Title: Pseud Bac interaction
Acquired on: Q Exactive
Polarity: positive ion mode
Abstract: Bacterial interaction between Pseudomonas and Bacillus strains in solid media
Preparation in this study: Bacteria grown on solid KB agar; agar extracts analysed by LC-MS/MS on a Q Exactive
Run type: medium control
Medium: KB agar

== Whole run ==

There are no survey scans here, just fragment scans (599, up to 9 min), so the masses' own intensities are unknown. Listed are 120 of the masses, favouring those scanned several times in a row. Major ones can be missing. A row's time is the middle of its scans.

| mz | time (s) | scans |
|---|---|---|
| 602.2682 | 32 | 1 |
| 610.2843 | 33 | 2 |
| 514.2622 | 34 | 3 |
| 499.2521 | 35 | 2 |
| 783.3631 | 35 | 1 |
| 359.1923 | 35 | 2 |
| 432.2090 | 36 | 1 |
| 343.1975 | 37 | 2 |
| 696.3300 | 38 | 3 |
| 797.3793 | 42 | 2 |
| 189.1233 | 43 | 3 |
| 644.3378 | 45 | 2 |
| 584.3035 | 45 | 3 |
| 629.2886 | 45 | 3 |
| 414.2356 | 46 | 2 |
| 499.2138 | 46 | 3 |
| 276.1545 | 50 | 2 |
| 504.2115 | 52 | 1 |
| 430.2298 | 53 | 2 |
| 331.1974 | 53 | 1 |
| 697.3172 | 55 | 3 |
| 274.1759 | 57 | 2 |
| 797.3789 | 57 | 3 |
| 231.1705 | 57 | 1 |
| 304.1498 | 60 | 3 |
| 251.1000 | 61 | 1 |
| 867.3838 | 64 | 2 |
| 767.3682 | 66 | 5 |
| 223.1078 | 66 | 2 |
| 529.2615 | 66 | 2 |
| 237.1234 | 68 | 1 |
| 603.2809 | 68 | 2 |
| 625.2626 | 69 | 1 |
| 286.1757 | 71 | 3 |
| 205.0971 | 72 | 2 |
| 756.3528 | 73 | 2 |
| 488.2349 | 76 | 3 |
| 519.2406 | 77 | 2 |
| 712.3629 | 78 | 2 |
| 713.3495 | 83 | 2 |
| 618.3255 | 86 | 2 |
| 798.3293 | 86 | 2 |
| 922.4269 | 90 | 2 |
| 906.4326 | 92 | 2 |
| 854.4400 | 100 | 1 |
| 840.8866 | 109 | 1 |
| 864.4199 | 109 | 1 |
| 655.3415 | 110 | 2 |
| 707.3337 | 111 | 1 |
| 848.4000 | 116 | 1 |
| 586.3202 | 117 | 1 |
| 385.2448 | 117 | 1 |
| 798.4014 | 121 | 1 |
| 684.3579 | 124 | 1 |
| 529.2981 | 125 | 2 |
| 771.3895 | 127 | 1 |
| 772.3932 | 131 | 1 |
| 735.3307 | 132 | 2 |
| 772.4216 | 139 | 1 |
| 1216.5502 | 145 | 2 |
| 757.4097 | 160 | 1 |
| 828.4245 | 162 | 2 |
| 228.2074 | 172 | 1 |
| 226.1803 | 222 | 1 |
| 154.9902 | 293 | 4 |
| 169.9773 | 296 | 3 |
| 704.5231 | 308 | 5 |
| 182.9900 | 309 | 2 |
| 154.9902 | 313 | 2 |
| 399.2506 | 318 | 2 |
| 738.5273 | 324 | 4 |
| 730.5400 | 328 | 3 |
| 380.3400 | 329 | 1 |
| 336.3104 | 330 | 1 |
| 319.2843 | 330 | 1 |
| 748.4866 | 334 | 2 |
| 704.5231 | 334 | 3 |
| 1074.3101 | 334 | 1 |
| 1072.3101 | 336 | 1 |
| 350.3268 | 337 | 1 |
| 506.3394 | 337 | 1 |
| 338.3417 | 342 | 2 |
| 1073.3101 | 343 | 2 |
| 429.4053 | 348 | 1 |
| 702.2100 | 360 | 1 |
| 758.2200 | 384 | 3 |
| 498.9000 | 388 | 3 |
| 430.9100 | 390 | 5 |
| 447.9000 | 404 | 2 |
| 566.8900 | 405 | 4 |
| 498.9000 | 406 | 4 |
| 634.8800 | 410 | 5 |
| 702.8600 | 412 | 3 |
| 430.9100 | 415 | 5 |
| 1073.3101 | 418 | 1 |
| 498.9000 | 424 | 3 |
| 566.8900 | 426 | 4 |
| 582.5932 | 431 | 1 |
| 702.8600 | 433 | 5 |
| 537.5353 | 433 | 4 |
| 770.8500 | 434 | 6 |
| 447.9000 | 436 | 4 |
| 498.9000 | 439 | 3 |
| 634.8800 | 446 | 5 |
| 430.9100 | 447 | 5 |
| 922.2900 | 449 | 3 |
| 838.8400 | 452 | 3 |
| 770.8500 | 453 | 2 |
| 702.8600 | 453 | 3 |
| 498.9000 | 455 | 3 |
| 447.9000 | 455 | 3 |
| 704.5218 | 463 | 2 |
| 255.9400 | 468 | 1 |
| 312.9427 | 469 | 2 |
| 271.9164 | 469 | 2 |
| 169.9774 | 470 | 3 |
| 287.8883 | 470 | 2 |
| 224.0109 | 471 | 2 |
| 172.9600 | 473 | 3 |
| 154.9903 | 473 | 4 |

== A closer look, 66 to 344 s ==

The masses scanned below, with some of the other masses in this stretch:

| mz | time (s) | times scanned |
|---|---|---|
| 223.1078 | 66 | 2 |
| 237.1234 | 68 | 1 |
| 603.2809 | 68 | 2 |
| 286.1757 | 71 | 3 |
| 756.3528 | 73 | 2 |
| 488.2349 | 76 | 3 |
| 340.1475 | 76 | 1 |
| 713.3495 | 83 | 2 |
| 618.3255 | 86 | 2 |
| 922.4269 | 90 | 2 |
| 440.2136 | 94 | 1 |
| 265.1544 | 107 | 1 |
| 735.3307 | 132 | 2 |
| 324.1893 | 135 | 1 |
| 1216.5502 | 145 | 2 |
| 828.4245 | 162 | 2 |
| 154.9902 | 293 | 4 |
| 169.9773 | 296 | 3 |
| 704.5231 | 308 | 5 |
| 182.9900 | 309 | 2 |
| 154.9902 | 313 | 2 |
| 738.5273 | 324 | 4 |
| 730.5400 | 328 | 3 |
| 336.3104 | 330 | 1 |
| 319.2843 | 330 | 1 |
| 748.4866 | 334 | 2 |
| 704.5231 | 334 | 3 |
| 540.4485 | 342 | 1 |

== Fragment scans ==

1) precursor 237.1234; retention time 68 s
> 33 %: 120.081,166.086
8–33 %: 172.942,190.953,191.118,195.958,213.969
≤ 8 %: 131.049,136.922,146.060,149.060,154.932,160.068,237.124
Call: Likely formula C12H16N2O3 ([M+H]+, ion C12H17N2O3+). (p = 0.97). Class: Carboxylic acids and derivatives.
Fragment ions: 120.081 C8H10N+ | 166.086 C9H12NO2+ (C3H5NO lost) | 191.118 C11H15N2O+ (CH2O2 lost) | 237.124 C12H17N2O3+ precursor
Ranked candidates for C12H16N2O3 [M+H]+: Ala-phe, CC(N)C(=O)NC(Cc1ccccc1)C(=O)O: 30% | not listed: 70%

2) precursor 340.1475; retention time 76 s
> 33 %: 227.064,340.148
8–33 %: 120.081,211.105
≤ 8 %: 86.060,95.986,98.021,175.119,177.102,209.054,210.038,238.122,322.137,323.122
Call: Likely formula C13H23N3O6 ([M+Na]+, ion C13H23N3NaO6+). (p = 1.00). Class: Carboxylic acids and derivatives.
Fragment ions: 86.060 C4H8NO+ | 120.081 C8H10N+ | 177.102 C10H13N2O+ | 209.054 C7H10N2NaO4+ | 210.038 C7H9NNaO5+ | 211.105 C8H16N2NaO3+ | 227.064 C7H12N2NaO5+ | 322.137 C13H21N3NaO5+ (H2O lost) | 323.122 C13H20N2NaO6+ (NH3 lost) | 340.148 C13H23N3NaO6+ precursor

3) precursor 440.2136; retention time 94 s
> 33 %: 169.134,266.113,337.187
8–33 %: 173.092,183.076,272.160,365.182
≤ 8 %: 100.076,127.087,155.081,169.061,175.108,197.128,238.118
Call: Likely formula C19H29N5O7 ([M+H]+, ion C19H30N5O7+). (p = 0.97). Class: Polypeptides.
Fragment ions: 127.087 C6H11N2O+ | 155.081 C7H11N2O2+ | 169.061 C7H9N2O3+ | 169.134 C9H17N2O+ | 173.092 C7H13N2O3+ | 183.076 C8H11N2O3+ | 197.128 C10H17N2O2+ | 238.118 C11H16N3O3+ | 266.113 C12H16N3O4+ | 272.160 C12H22N3O4+ | 337.187 C16H25N4O4+ | 365.182 C17H25N4O5+ (C2H5NO2 lost)
Ranked candidates for C19H29N5O7 [M+H]+: CC(C)C(NC(=O)C1CCCN1C(=O)CNC(=O)C1CCC(=O)N1)C(=O)NCC(=O)O (in silico): 22% | not listed: 78%

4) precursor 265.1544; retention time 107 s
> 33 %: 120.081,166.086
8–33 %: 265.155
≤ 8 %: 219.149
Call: The ion is C14H21N2O3+. (p = 0.98).
Fragment ions: 120.081 C8H10N+ | 166.086 C9H12NO2+ (C5H9NO lost) | 265.155 C14H21N2O3+ precursor
Ranked candidates for C14H20N2O3 [M+H]+: 2-(5-aminopentanoylamino)-3-phenylpropanoic acid, NCCCCC(=O)NC(Cc1ccccc1)C(=O)O: 28% | 2-(butan-2-ylcarbamoylamino)-3-phenylpropanoic acid, CCC(C)NC(=O)NC(Cc1ccccc1)C(=O)O: 10% | Valylphenylalanine, CC(C)C(N)C(=O)NC(Cc1ccccc1)C(=O)O: 9% | Phenamide, CC(C)(N)CC(=O)NC(Cc1ccccc1)C(=O)O: 8% | not listed: 45%

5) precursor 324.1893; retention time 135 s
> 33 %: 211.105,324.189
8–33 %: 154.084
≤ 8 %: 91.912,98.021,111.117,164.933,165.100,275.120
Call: Likely formula C14H27N3O4 ([M+Na]+, ion C14H27N3NaO4+). (p = 0.93).
Fragment ions: 154.084 C6H13NNaO2+ | 211.105 C8H16N2NaO3+ | 324.189 C14H27N3NaO4+ precursor

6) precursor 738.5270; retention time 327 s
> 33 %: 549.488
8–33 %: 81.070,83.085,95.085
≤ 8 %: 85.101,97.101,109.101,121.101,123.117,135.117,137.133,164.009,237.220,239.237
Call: PG 32:1, C38H73O10P, [M+NH4]+; phosphatidylglycerol (or its isomer BMP) by its class-specific fragments.
Fragment ions: 81.070 C6H9+ | 83.085 C6H11+ | 85.101 C6H13+ | 95.085 C7H11+ | 97.101 C7H13+ | 109.101 C8H13+ | 121.101 C9H13+ | 135.117 C10H15+ | 549.488 C35H65O4+

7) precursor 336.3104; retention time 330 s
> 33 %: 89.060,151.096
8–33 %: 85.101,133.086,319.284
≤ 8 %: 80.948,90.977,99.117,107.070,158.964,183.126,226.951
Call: [M+NH4]+ of C18H38O4; probably Triethylene Glycol Monododecyl Ether, CCCCCCCCCCCCOCCOCCOCCO or a near isomer. (p = 0.72). Class: Organooxygen compounds.
Fragment ions: 85.101 C6H13+ | 107.070 C4H11O3+ | 151.096 C6H15O4+ | 319.284 C18H39O4+ (NH3 lost)

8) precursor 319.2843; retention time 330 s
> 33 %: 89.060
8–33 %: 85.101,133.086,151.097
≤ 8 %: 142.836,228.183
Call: Elutes with scan 7, and the two masses fit one molecule, C18H38O4, as [M+NH4]+ there and [M+H]+ here. So this ion is probably C18H39O4+.
Fragment ions: 85.101 C6H13+ | 151.097 C6H15O4+

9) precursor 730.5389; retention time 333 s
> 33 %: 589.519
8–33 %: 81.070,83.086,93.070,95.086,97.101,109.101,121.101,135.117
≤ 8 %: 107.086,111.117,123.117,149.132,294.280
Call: Lipid: PE 35:2 (C40H76NO8P, [M+H]+).
Fragment ions: 81.070 C6H9+ | 83.086 C6H11+ | 93.070 C7H9+ | 95.086 C7H11+ | 97.101 C7H13+ | 109.101 C8H13+ | 121.101 C9H13+ | 135.117 C10H15+ | 149.132 C11H17+ | 589.519 C38H69O4+

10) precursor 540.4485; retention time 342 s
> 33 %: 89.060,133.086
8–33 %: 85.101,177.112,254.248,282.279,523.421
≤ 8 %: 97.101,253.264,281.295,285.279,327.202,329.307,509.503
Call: Likely formula C28H58O8 ([M+NH4]+, ion C28H62NO8+). (p = 0.94). Class: Organooxygen compounds.
Fragment ions: 85.101 C6H13+ | 97.101 C7H13+ | 254.248 C16H32NO+ | 282.279 C18H36NO+ | 327.202 C14H31O8+ | 523.421 C28H59O8+ (NH3 lost)
Ranked candidates for C28H58O8 [M+NH4]+: CCCCCCCCCCCCCCOCCOCCOCCOCCOCCOCCOCCO: 52% | not listed: 48%

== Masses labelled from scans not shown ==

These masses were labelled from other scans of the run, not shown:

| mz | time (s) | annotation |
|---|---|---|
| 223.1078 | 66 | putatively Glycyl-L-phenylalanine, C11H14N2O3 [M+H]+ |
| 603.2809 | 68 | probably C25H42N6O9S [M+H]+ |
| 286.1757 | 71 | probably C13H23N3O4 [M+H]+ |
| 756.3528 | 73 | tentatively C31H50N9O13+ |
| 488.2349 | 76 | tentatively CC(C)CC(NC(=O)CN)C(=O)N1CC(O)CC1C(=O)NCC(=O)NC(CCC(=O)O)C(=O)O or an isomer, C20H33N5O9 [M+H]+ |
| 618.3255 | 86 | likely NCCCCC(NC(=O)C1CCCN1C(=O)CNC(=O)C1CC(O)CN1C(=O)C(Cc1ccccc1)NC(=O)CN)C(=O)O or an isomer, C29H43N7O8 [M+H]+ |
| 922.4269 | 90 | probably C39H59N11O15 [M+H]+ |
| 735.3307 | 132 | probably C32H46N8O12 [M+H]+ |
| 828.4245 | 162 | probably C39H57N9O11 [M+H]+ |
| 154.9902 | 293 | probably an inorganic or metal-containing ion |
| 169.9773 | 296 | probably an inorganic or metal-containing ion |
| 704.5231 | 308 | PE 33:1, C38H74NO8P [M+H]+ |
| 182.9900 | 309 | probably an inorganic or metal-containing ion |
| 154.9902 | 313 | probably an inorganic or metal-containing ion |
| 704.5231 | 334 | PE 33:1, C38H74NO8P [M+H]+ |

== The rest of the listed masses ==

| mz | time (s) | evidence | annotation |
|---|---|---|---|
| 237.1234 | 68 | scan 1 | probably C12H16N2O3 [M+H]+ |
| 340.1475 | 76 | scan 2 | probably C13H23N3O6 [M+Na]+ |
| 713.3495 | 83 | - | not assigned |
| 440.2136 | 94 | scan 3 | probably C19H29N5O7 [M+H]+ |
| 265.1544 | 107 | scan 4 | C14H21N2O3+ |
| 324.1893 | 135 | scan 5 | probably C14H27N3O4 [M+Na]+ |
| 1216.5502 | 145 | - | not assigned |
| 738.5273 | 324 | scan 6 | PG 32:1 or its isomer BMP, C38H73O10P [M+NH4]+ |
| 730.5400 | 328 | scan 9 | PE 35:2, C40H76NO8P [M+H]+ |
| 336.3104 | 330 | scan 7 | likely Triethylene Glycol Monododecyl Ether or an isomer, C18H38O4 [M+NH4]+, usually a lab contaminant |
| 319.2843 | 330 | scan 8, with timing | probably [M+H]+ of the molecule that gives 336.3104 (likely Triethylene Glycol Monododecyl Ether or an isomer), usually a lab contaminant |
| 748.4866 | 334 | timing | probably [M+2Na-H]+ of the molecule that gives 704.5231 (PE 33:1) |
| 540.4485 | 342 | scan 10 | probably C28H58O8 [M+NH4]+, in a PEG-type series, so probably a contaminant |

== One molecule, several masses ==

- At 330 s, 2 masses probably come from one molecule, likely Triethylene Glycol Monododecyl Ether or an isomer (C18H38O4), usually a lab contaminant: 336.3104 [M+NH4]+ and 319.2843 [M+H]+.
- At 334 s, 2 masses probably come from one molecule, PE 33:1 (C38H74NO8P): 704.5231 [M+H]+ and 748.4866 [M+2Na-H]+.